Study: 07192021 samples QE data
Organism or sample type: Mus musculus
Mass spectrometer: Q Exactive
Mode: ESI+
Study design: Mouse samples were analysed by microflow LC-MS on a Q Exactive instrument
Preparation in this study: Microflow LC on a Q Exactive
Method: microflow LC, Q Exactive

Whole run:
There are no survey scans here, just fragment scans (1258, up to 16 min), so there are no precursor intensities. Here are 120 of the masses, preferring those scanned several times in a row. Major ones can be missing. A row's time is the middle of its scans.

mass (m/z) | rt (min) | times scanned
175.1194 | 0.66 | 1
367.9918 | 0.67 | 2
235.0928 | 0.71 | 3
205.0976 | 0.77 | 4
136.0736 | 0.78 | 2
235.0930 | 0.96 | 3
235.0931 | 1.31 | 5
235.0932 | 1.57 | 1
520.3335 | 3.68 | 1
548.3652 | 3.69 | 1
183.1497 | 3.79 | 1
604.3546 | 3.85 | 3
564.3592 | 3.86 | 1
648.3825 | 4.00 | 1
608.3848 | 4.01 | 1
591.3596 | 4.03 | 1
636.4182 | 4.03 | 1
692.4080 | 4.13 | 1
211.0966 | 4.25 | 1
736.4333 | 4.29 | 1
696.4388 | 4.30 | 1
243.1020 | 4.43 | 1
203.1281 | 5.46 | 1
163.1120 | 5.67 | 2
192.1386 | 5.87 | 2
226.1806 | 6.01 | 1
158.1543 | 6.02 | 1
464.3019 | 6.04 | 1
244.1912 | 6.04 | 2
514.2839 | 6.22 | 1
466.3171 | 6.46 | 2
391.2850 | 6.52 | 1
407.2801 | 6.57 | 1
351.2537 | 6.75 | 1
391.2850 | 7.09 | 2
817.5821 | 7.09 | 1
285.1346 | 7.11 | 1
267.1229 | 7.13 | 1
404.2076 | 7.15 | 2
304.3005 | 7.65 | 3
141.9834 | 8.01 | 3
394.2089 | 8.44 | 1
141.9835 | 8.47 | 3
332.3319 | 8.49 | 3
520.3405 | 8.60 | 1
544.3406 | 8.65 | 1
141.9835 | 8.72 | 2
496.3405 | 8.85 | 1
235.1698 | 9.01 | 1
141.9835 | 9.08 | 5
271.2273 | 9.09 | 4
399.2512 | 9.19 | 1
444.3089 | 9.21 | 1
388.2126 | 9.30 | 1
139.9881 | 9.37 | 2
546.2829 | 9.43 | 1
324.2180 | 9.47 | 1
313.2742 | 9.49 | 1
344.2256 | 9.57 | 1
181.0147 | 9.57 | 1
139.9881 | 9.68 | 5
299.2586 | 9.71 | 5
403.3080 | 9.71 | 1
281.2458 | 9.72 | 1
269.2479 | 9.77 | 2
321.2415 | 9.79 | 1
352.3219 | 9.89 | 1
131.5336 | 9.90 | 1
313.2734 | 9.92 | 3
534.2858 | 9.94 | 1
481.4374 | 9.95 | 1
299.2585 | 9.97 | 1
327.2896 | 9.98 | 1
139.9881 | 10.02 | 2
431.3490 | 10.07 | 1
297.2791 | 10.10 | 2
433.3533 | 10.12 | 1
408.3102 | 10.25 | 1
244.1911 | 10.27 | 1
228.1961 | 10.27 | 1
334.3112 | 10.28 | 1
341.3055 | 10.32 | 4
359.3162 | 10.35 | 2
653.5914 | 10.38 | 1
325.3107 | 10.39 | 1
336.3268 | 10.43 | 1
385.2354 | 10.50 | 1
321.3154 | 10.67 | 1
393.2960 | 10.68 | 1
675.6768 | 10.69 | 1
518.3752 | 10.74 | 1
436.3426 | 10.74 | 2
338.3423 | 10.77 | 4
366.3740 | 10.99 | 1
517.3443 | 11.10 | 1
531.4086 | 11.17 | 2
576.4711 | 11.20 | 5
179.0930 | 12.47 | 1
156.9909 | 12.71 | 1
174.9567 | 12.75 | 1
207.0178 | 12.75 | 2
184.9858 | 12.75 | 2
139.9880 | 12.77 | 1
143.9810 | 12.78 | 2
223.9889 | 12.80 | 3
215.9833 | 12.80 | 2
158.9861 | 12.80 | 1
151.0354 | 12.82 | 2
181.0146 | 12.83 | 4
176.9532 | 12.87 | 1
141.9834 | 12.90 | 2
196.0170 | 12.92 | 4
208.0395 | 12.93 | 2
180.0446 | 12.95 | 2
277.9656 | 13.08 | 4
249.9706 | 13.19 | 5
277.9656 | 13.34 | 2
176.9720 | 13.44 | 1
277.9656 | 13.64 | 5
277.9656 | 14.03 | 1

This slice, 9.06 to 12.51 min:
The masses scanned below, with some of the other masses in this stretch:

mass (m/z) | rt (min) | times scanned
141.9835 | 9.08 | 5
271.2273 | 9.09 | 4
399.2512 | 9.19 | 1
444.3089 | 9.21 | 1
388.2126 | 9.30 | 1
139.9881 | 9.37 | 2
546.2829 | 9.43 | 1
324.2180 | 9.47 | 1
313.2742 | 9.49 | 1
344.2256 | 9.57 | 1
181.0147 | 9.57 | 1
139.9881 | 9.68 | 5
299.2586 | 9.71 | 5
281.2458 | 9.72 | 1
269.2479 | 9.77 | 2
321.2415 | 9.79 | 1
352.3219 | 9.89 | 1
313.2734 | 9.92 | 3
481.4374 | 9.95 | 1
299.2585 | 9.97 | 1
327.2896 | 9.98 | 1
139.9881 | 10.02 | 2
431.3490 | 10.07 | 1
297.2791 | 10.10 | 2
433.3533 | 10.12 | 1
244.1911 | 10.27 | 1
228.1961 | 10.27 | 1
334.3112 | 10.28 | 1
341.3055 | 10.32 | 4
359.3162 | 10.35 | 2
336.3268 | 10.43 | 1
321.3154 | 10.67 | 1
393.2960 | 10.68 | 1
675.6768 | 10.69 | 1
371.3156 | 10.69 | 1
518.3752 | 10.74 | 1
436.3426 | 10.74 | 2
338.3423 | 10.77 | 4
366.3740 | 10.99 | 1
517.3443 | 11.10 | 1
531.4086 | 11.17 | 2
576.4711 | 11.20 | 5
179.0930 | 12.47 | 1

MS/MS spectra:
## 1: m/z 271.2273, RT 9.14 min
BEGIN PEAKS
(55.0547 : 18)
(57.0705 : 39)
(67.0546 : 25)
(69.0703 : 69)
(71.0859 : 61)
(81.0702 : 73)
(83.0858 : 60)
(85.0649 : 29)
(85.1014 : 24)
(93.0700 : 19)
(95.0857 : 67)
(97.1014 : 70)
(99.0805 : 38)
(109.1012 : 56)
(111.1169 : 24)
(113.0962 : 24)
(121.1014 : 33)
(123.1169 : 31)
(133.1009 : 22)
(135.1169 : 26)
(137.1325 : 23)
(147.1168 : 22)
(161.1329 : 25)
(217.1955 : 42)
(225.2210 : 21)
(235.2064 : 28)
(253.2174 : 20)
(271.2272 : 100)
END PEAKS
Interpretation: Level 3: related to FA 16:1, with +O (+15.9949 Da). 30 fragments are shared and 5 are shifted. Likely C16H30O3, observed as [M+H]+. Suggests an extra oxygen (hydroxylated or oxidized form). The scaffold is a hypothesis.
Peak assignments: 55.0547 = C4H7+; 57.0705 = C4H9+; 67.0546 = C5H7+; 69.0703 = C5H9+; 71.0859 = C5H11+; 81.0702 = C6H9+; 83.0858 = C6H11+; 85.0649 = C5H9O+; 85.1014 = C6H13+; 93.0700 = C7H9+; 95.0857 = C7H11+; 97.1014 = C7H13+; 99.0805 = C6H11O+; 109.1012 = C8H13+; 111.1169 = C8H15+; 113.0962 = C7H13O+; 121.1014 = C9H13+; 123.1169 = C9H15+; 135.1169 = C10H15+; 137.1325 = C10H17+; 235.2064 = C16H27O+; 253.2174 = C16H29O2+; 271.2272 = precursor

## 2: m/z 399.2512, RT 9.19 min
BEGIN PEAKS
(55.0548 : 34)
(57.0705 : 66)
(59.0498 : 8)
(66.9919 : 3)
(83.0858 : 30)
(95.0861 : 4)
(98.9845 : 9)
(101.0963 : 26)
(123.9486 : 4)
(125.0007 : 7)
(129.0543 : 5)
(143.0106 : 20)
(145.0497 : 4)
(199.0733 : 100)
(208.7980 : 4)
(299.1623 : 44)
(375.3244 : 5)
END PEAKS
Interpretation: Best structure, with high confidence: Tri(butoxyethyl)phosphate, CCCCOCCOP(=O)(OCCOCCCC)OCCOCCCC (C18H39O7P, [M+H]+). (p = 0.97). Class: Organic phosphoric acids and derivatives.
Chance of each structure for C18H39O7P [M+H]+: Tri(butoxyethyl)phosphate, CCCCOCCOP(=O)(OCCOCCCC)OCCOCCCC: 0.97; none of these: 0.03
Peak assignments: 55.0548 = C4H7+; 57.0705 = C4H9+ (*CCCC); 59.0498 = C3H7O+; 83.0858 = C6H11+; 95.0861 = C7H11+; 98.9845 = H4O4P+; 101.0963 = C6H13O+ (*CCOCCCC); 125.0007 = C2H6O4P+; 129.0543 = C6H9O3+; 143.0106 = C2H8O5P+; 145.0497 = C6H9O4+; 199.0733 = C6H16O5P+; 299.1623 = C12H28O6P+ (*OP(=O)(OCCOCCCC)OCCOCCCC)

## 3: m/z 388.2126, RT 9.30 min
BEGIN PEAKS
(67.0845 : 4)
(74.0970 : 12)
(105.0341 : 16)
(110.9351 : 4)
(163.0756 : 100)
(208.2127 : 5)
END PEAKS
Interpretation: The ion is C22H30NO5+. (p = 0.90).
Peak assignments: 74.0970 = C4H12N+; 105.0341 = C7H5O+; 163.0756 = C10H11O2+

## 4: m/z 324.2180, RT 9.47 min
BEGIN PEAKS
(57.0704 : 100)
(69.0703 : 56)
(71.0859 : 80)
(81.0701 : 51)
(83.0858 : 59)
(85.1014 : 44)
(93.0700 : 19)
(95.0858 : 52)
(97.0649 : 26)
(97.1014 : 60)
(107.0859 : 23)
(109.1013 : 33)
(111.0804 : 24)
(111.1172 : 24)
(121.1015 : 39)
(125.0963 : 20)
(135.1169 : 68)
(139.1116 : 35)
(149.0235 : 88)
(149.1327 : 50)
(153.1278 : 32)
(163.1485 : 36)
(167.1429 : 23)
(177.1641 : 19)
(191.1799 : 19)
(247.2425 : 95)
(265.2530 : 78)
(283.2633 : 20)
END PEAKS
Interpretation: C18H30NO4+; most likely C18H26O4 as [M+NH4]+. No structure assigned. (p = 0.95).
Peak assignments: 57.0704 = C4H9+; 69.0703 = C5H9+; 71.0859 = C5H11+; 81.0701 = C6H9+; 83.0858 = C6H11+; 85.1014 = C6H13+; 93.0700 = C7H9+; 95.0858 = C7H11+; 97.0649 = C6H9O+; 97.1014 = C7H13+; 107.0859 = C8H11+; 109.1013 = C8H13+; 111.0804 = C7H11O+; 111.1172 = C8H15+; 121.1015 = C9H13+; 125.0963 = C8H13O+; 135.1169 = C10H15+; 139.1116 = C9H15O+; 149.0235 = C8H5O3+; 149.1327 = C11H17+; 153.1278 = C10H17O+; 163.1485 = C12H19+; 167.1429 = C11H19O+; 177.1641 = C13H21+; 191.1799 = C14H23+

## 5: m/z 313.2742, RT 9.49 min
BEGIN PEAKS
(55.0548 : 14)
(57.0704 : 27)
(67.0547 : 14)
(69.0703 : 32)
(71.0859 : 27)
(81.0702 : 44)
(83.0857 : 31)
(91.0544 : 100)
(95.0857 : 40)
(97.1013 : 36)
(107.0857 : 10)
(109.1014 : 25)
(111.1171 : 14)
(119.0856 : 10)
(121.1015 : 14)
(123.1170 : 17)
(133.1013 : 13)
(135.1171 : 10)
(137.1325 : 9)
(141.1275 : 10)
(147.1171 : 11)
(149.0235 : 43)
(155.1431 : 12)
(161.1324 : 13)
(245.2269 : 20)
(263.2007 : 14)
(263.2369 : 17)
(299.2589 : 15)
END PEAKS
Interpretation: The ion is C19H37O3+. (p = 1.00).
Peak assignments: 55.0548 = C4H7+; 57.0704 = C4H9+; 67.0547 = C5H7+; 69.0703 = C5H9+; 71.0859 = C5H11+; 81.0702 = C6H9+; 83.0857 = C6H11+; 91.0544 = C7H7+; 95.0857 = C7H11+; 97.1013 = C7H13+; 107.0857 = C8H11+; 109.1014 = C8H13+; 111.1171 = C8H15+; 119.0856 = C9H11+; 121.1015 = C9H13+; 123.1170 = C9H15+; 133.1013 = C10H13+; 135.1171 = C10H15+; 137.1325 = C10H17+; 141.1275 = C9H17O+; 147.1171 = C11H15+; 155.1431 = C10H19O+; 161.1324 = C12H17+; 245.2269 = C18H29+; 263.2369 = C18H31O+; 299.2589 = C18H35O3+

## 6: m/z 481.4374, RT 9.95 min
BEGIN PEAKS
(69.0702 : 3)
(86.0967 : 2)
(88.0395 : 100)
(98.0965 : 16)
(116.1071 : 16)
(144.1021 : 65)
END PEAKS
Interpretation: C29H57N2O3+ fits the precursor's mass; [M+H]+ of C29H56N2O3. Structure not assigned.
Peak assignments: 88.0395 = C3H6NO2+; 98.0965 = C6H12N+; 116.1071 = C6H14NO+; 144.1021 = C7H14NO2+

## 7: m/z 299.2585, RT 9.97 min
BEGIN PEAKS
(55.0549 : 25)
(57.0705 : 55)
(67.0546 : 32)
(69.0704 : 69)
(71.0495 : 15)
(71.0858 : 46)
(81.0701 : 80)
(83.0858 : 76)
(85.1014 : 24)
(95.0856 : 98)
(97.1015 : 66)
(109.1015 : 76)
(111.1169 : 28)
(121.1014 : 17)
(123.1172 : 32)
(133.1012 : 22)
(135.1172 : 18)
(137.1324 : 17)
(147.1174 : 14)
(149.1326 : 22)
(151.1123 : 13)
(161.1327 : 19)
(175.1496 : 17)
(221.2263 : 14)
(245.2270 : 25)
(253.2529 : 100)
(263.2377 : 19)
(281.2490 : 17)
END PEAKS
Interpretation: The ion is C18H35O3+. (p = 1.00). Class: Fatty Acyls.
Peak assignments: 55.0549 = C4H7+; 57.0705 = C4H9+; 67.0546 = C5H7+; 69.0704 = C5H9+; 71.0495 = C4H7O+; 71.0858 = C5H11+; 81.0701 = C6H9+; 83.0858 = C6H11+; 85.1014 = C6H13+; 95.0856 = C7H11+; 97.1015 = C7H13+; 109.1015 = C8H13+; 111.1169 = C8H15+; 121.1014 = C9H13+; 123.1172 = C9H15+; 133.1012 = C10H13+; 135.1172 = C10H15+; 137.1324 = C10H17+; 147.1174 = C11H15+; 149.1326 = C11H17+; 151.1123 = C10H15O+; 161.1327 = C12H17+; 221.2263 = C16H29+; 245.2270 = C18H29+; 253.2529 = C17H33O+; 263.2377 = C18H31O+

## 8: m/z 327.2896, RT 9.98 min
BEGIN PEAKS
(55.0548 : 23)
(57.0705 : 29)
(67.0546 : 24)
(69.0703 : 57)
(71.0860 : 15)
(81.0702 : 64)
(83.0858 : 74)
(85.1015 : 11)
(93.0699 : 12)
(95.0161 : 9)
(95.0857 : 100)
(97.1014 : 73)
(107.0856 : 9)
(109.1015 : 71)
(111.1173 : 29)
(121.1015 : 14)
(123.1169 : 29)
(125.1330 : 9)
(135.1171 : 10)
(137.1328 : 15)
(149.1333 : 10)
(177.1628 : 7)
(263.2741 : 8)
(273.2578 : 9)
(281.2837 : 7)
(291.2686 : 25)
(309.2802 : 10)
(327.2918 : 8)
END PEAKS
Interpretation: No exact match. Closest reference: MG 18:1 ([M+H-H2O]+ 339.2894), shifted by -12.0000 (-C). 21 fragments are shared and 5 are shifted. Ion formula C20H39O3+. Treat the relationship as a lead only.
Peak assignments: 55.0548 = C4H7+; 57.0705 = C4H9+; 67.0546 = C5H7+; 69.0703 = C5H9+; 71.0860 = C5H11+; 81.0702 = C6H9+; 83.0858 = C6H11+; 85.1015 = C6H13+; 93.0699 = C7H9+; 95.0857 = C7H11+; 97.1014 = C7H13+; 107.0856 = C8H11+; 109.1015 = C8H13+; 111.1173 = C8H15+; 121.1015 = C9H13+; 123.1169 = C9H15+; 125.1330 = C9H17+; 135.1171 = C10H15+; 137.1328 = C10H17+; 149.1333 = C11H17+; 309.2802 = C20H37O2+; 327.2918 = precursor

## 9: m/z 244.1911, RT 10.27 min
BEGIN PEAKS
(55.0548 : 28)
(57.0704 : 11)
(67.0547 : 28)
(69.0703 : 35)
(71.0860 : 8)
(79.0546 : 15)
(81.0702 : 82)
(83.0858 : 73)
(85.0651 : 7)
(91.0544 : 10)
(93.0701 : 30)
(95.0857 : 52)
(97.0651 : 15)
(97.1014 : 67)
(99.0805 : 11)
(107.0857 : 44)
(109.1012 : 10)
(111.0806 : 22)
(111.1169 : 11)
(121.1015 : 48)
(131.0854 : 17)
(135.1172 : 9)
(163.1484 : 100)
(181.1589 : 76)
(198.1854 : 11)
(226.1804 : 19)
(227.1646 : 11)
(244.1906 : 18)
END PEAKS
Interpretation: Level 3: related to the [M+H]+ ion of Brassylic acid, O=C(O)CCCCCCCCCCCC(=O)O, with +HN -O (-0.9840 Da). (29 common, 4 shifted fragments) That gives C13H25NO3 ([M+H]+). Reads as O replaced by NH (such as acid to amide). The formula is firmer than the structure.
Peak assignments: 55.0548 = C4H7+; 57.0704 = C4H9+; 67.0547 = C5H7+; 69.0703 = C5H9+; 71.0860 = C5H11+; 79.0546 = C6H7+; 81.0702 = C6H9+; 83.0858 = C6H11+; 85.0651 = C5H9O+; 91.0544 = C7H7+; 93.0701 = C7H9+; 95.0857 = C7H11+; 97.0651 = C6H9O+; 97.1014 = C7H13+; 107.0857 = C8H11+; 109.1012 = C8H13+; 111.0806 = C7H11O+; 121.1015 = C9H13+; 131.0854 = C10H11+; 135.1172 = C10H15+; 163.1484 = C12H19+; 181.1589 = C12H21O+; 198.1854 = C12H24NO+; 226.1804 = C13H24NO2+; 227.1646 = C13H23O3+; 244.1906 = precursor

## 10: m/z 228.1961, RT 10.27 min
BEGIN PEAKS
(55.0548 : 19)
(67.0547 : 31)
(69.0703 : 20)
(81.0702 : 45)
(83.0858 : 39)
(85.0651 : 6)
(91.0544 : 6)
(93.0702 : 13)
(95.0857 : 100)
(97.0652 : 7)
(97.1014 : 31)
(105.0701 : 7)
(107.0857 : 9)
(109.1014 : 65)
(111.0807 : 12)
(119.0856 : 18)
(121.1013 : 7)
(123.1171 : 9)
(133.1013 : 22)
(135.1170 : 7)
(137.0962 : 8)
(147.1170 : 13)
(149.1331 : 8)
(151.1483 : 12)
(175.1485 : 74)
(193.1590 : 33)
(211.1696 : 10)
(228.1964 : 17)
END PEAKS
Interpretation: The ion is C13H26NO2+. (p = 1.00). Class: Fatty Acyls.
Peak assignments: 55.0548 = C4H7+; 67.0547 = C5H7+; 69.0703 = C5H9+; 81.0702 = C6H9+; 83.0858 = C6H11+; 85.0651 = C5H9O+; 91.0544 = C7H7+; 93.0702 = C7H9+; 95.0857 = C7H11+; 97.0652 = C6H9O+; 97.1014 = C7H13+; 105.0701 = C8H9+; 107.0857 = C8H11+; 109.1014 = C8H13+; 111.0807 = C7H11O+; 119.0856 = C9H11+; 121.1013 = C9H13+; 123.1171 = C9H15+; 133.1013 = C10H13+; 135.1170 = C10H15+; 147.1170 = C11H15+; 149.1331 = C11H17+; 151.1483 = C11H19+; 175.1485 = C13H19+; 193.1590 = C13H21O+; 211.1696 = C13H23O2+; 228.1964 = precursor

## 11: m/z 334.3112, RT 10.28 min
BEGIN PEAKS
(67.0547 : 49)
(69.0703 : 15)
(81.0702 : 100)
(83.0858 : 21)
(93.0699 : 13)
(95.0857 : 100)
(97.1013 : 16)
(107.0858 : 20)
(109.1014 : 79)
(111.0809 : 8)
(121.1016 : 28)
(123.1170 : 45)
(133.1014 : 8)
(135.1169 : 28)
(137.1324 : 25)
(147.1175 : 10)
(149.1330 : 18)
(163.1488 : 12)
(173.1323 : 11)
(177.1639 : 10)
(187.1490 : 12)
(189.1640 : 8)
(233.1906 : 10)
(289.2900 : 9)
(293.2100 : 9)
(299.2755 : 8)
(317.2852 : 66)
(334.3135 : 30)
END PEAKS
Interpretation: The ion is C22H40NO+. (p = 1.00).
Peak assignments: 67.0547 = C5H7+; 69.0703 = C5H9+; 81.0702 = C6H9+; 83.0858 = C6H11+; 93.0699 = C7H9+; 95.0857 = C7H11+; 97.1013 = C7H13+; 107.0858 = C8H11+; 109.1014 = C8H13+; 111.0809 = C7H11O+; 121.1016 = C9H13+; 123.1170 = C9H15+; 133.1014 = C10H13+; 135.1169 = C10H15+; 137.1324 = C10H17+; 147.1175 = C11H15+; 149.1330 = C11H17+; 163.1488 = C12H19+; 173.1323 = C13H17+; 177.1639 = C13H21+; 189.1640 = C14H21+; 233.1906 = C16H25O+; 289.2900 = C21H37+; 317.2852 = C22H37O+; 334.3135 = precursor

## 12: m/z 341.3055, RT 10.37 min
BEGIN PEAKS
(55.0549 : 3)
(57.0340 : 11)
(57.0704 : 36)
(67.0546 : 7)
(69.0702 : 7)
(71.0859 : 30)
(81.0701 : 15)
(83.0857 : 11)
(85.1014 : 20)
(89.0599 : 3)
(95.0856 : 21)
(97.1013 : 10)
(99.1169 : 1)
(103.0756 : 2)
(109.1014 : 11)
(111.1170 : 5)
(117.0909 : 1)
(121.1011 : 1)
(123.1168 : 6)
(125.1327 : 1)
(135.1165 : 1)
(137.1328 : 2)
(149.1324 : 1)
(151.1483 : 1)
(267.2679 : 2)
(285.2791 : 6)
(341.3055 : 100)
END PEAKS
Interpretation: The ion is C21H41O3+. (p = 1.00). Class: Glycerolipids.
Peak assignments: 55.0549 = C4H7+; 57.0340 = C3H5O+; 57.0704 = C4H9+; 67.0546 = C5H7+; 69.0702 = C5H9+; 71.0859 = C5H11+; 81.0701 = C6H9+; 83.0857 = C6H11+; 85.1014 = C6H13+; 95.0856 = C7H11+; 97.1013 = C7H13+; 103.0756 = C5H11O2+; 109.1014 = C8H13+; 111.1170 = C8H15+; 123.1168 = C9H15+; 137.1328 = C10H17+; 267.2679 = C18H35O+; 285.2791 = C18H37O2+; 341.3055 = precursor

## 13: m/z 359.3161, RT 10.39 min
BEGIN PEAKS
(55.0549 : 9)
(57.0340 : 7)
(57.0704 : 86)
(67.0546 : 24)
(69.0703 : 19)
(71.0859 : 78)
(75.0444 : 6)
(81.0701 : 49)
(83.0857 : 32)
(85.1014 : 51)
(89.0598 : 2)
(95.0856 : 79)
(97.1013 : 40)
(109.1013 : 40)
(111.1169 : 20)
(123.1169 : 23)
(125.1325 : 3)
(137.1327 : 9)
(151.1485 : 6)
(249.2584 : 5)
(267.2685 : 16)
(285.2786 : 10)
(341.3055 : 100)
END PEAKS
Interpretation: [M+H]+ of MG 18:0, C21H42O4; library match, given at the level the spectrum supports. (monoacylglycerol).
Peak assignments: 55.0549 = C4H7+; 57.0340 = C3H5O+; 57.0704 = C4H9+; 67.0546 = C5H7+; 69.0703 = C5H9+; 71.0859 = C5H11+; 75.0444 = C3H7O2+; 81.0701 = C6H9+; 83.0857 = C6H11+; 85.1014 = C6H13+; 95.0856 = C7H11+; 97.1013 = C7H13+; 109.1013 = C8H13+; 111.1169 = C8H15+; 123.1169 = C9H15+; 125.1325 = C9H17+; 137.1327 = C10H17+; 151.1485 = C11H19+; 249.2584 = C18H33+; 267.2685 = C18H35O+; 285.2786 = C18H37O2+; 341.3055 = C21H41O3+

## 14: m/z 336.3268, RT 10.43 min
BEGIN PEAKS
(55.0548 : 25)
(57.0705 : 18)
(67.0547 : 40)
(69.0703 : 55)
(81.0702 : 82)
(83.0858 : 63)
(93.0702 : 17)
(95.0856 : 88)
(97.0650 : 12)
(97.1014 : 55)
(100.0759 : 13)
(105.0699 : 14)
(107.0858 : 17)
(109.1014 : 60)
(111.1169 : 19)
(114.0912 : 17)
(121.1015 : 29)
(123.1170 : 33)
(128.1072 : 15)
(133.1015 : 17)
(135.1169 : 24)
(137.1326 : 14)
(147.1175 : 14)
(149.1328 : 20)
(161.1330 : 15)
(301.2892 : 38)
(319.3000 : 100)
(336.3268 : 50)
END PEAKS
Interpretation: C22H42NO+; most likely C22H41NO as [M+H]+. No structure assigned. (p = 0.94).
Peak assignments: 55.0548 = C4H7+; 57.0705 = C4H9+; 67.0547 = C5H7+; 69.0703 = C5H9+; 81.0702 = C6H9+; 83.0858 = C6H11+; 93.0702 = C7H9+; 95.0856 = C7H11+; 97.0650 = C6H9O+; 97.1014 = C7H13+; 100.0759 = C5H10NO+; 105.0699 = C8H9+; 107.0858 = C8H11+; 109.1014 = C8H13+; 111.1169 = C8H15+; 114.0912 = C6H12NO+; 121.1015 = C9H13+; 123.1170 = C9H15+; 128.1072 = C7H14NO+; 133.1015 = C10H13+; 135.1169 = C10H15+; 137.1326 = C10H17+; 147.1175 = C11H15+; 149.1328 = C11H17+; 161.1330 = C12H17+; 301.2892 = C22H37+; 319.3000 = C22H39O+; 336.3268 = precursor

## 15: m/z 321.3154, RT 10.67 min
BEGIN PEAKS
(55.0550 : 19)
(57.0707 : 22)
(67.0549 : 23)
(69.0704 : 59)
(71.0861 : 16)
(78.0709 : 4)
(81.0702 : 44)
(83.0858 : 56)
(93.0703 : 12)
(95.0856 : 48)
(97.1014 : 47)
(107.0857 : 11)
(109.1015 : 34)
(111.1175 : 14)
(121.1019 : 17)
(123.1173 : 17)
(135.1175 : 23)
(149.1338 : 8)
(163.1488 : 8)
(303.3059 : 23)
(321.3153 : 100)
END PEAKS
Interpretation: The ion is C22H41O+. (p = 1.00). Class: Fatty Acyls. May be an in-source fragment.
Peak assignments: 55.0550 = C4H7+; 57.0707 = C4H9+; 67.0549 = C5H7+; 69.0704 = C5H9+; 71.0861 = C5H11+; 81.0702 = C6H9+; 83.0858 = C6H11+; 93.0703 = C7H9+; 95.0856 = C7H11+; 97.1014 = C7H13+; 107.0857 = C8H11+; 109.1015 = C8H13+; 111.1175 = C8H15+; 121.1019 = C9H13+; 123.1173 = C9H15+; 135.1175 = C10H15+; 163.1488 = C12H19+; 303.3059 = C22H39+; 321.3153 = precursor

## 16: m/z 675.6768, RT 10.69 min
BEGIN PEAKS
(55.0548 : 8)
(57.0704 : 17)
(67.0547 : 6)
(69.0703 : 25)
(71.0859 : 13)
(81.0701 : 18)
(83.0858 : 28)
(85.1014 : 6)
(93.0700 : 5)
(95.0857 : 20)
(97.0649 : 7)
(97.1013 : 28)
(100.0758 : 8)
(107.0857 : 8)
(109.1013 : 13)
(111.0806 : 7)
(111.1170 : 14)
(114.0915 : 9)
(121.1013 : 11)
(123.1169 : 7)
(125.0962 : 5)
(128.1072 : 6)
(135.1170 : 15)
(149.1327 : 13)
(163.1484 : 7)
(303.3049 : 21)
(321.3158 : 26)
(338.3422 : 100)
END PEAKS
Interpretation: The ion is C44H87N2O2+. (p = 0.99). Class: Fatty Acyls.
Peak assignments: 55.0548 = C4H7+; 57.0704 = C4H9+; 67.0547 = C5H7+; 69.0703 = C5H9+; 71.0859 = C5H11+; 81.0701 = C6H9+; 83.0858 = C6H11+; 85.1014 = C6H13+; 93.0700 = C7H9+; 95.0857 = C7H11+; 97.0649 = C6H9O+; 97.1013 = C7H13+; 100.0758 = C5H10NO+; 107.0857 = C8H11+; 109.1013 = C8H13+; 111.0806 = C7H11O+; 111.1170 = C8H15+; 114.0915 = C6H12NO+; 121.1013 = C9H13+; 123.1169 = C9H15+; 125.0962 = C8H13O+; 128.1072 = C7H14NO+; 135.1170 = C10H15+; 149.1327 = C11H17+; 163.1484 = C12H19+; 303.3049 = C22H39+; 321.3158 = C22H41O+; 338.3422 = C22H44NO+

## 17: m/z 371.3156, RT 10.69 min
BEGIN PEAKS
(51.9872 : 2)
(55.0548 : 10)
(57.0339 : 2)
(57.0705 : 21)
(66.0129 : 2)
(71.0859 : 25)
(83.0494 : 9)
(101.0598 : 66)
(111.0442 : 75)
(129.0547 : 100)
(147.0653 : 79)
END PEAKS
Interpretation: [M+H]+, C22H42O4, CCCCC(CC)COC(=O)CCCCC(=O)OCC(CC)CCCC, Di(2-ethylhexyl) adipate [level 2]. Belongs to Fatty Acyls.
Peak assignments: 55.0548 = C4H7+; 57.0705 = C4H9+ (*CCCC); 71.0859 = C5H11+; 83.0494 = C5H7O+; 101.0598 = C5H9O2+; 111.0442 = C6H7O2+; 129.0547 = C6H9O3+; 147.0653 = C6H11O4+

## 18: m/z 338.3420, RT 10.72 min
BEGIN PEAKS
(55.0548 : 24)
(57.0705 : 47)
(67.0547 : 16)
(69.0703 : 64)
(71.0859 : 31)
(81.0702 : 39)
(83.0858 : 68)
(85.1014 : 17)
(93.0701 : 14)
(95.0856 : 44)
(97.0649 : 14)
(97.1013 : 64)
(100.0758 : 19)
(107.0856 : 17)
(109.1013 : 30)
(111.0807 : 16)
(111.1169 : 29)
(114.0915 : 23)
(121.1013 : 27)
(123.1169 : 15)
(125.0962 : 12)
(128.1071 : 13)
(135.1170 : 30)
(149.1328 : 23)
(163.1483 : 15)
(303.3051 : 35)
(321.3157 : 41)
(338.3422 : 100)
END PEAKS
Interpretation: The ion is C22H44NO+. (p = 1.00). Class: Fatty Acyls. May be an in-source fragment.
Peak assignments: 55.0548 = C4H7+; 57.0705 = C4H9+; 67.0547 = C5H7+; 69.0703 = C5H9+; 71.0859 = C5H11+; 81.0702 = C6H9+; 83.0858 = C6H11+; 85.1014 = C6H13+; 93.0701 = C7H9+; 95.0856 = C7H11+; 97.0649 = C6H9O+; 97.1013 = C7H13+; 100.0758 = C5H10NO+; 107.0856 = C8H11+; 109.1013 = C8H13+; 111.0807 = C7H11O+; 111.1169 = C8H15+; 114.0915 = C6H12NO+; 121.1013 = C9H13+; 123.1169 = C9H15+; 125.0962 = C8H13O+; 128.1071 = C7H14NO+; 135.1170 = C10H15+; 149.1328 = C11H17+; 163.1483 = C12H19+; 303.3051 = C22H39+; 321.3157 = C22H41O+; 338.3422 = precursor

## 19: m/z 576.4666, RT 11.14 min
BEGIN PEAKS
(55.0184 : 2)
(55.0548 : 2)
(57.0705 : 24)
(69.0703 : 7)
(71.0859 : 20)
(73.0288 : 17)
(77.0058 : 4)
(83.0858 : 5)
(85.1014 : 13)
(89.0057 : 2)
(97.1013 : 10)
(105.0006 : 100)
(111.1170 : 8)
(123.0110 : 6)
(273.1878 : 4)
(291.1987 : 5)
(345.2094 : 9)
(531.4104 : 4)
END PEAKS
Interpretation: C32H66NO5S+; most likely C32H62O5S as [M+NH4]+. No structure assigned. (p = 0.91). Class: Carboxylic acids and derivatives.
Chance of each structure for C32H62O5S [M+NH4]+: CCCCCCCCCCCCCCOC(=O)CCS(=O)CCC(=O)OCCCCCCCCCCCC (in silico): 0.20; none of these: 0.80
Peak assignments: 57.0705 = C4H9+; 69.0703 = C5H9+; 71.0859 = C5H11+; 73.0288 = C3H5O2+; 77.0058 = C2H5OS+; 83.0858 = C6H11+; 85.1014 = C6H13+; 97.1013 = C7H13+; 105.0006 = C3H5O2S+; 111.1170 = C8H15+; 123.0110 = C3H7O3S+; 273.1878 = C15H29O2S+

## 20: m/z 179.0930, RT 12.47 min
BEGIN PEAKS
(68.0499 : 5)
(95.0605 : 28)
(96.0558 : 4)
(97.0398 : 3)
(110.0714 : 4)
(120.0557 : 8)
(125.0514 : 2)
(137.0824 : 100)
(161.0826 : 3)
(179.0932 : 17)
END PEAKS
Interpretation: The ion is C8H11N4O+. (p = 1.00).
Peak assignments: 68.0499 = C4H6N+; 95.0605 = C5H7N2+; 96.0558 = C4H6N3+; 120.0557 = C6H6N3+; 137.0824 = C6H9N4+; 179.0932 = precursor

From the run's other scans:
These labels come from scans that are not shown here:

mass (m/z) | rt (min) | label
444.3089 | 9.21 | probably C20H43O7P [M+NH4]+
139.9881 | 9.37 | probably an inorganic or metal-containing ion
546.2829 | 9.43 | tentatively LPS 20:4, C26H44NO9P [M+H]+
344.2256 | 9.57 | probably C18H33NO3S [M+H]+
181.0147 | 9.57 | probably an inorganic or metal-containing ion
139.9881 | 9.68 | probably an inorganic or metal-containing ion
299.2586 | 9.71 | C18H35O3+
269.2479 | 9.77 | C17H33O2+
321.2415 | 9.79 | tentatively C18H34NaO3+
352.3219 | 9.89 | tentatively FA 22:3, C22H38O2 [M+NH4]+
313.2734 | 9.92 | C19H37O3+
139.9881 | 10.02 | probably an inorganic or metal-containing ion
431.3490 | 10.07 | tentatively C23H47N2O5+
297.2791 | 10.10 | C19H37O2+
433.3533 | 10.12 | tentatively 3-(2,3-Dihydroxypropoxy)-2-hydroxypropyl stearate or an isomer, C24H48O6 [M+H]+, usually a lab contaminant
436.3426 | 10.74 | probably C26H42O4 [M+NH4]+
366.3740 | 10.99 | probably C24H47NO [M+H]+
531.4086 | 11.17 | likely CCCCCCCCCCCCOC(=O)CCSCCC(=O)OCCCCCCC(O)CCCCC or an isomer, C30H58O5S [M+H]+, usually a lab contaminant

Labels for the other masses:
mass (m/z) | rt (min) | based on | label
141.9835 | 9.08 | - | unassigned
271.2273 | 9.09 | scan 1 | probably C16H30O3 [M+H]+
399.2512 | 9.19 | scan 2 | Tri(butoxyethyl)phosphate, C18H39O7P [M+H]+, usually a lab contaminant
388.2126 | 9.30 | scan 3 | C22H30NO5+
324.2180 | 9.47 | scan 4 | probably C18H26O4 [M+NH4]+
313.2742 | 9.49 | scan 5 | C19H37O3+
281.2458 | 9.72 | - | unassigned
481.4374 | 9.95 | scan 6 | probably C29H56N2O3 [M+H]+
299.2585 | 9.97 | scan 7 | C18H35O3+
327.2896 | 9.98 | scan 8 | C20H39O3+
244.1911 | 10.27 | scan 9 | probably C13H25NO3 [M+H]+
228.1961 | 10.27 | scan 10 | C13H26NO2+
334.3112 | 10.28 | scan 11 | C22H40NO+
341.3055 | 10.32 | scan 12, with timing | probably [M+H-H2O]+ of the molecule that gives 359.3162 (putatively MG 18:0)
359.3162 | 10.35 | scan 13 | putatively MG 18:0, C21H42O4 [M+H]+
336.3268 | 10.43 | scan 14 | probably C22H41NO [M+H]+
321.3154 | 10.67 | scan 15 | C22H41O+
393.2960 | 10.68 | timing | probably [M+Na]+ of the molecule that gives 371.3156 (putatively Di(2-ethylhexyl) adipate), usually a lab contaminant
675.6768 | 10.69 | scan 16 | C44H87N2O2+
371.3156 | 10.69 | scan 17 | putatively Di(2-ethylhexyl) adipate, C22H42O4 [M+H]+, usually a lab contaminant
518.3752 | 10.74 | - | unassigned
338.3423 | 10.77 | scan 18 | C22H44NO+
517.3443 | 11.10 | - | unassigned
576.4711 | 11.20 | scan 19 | probably C32H62O5S [M+NH4]+
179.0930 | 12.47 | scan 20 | C8H11N4O+

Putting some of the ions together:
- At 10.35 min, 2 masses probably come from one molecule, putatively MG 18:0 (C21H42O4): 359.3162 [M+H]+ and 341.3055 [M+H-H2O]+.
- At 10.69 min, 2 masses probably come from one molecule, putatively Di(2-ethylhexyl) adipate (C22H42O4), usually a lab contaminant: 371.3156 [M+H]+ and 393.2960 [M+Na]+.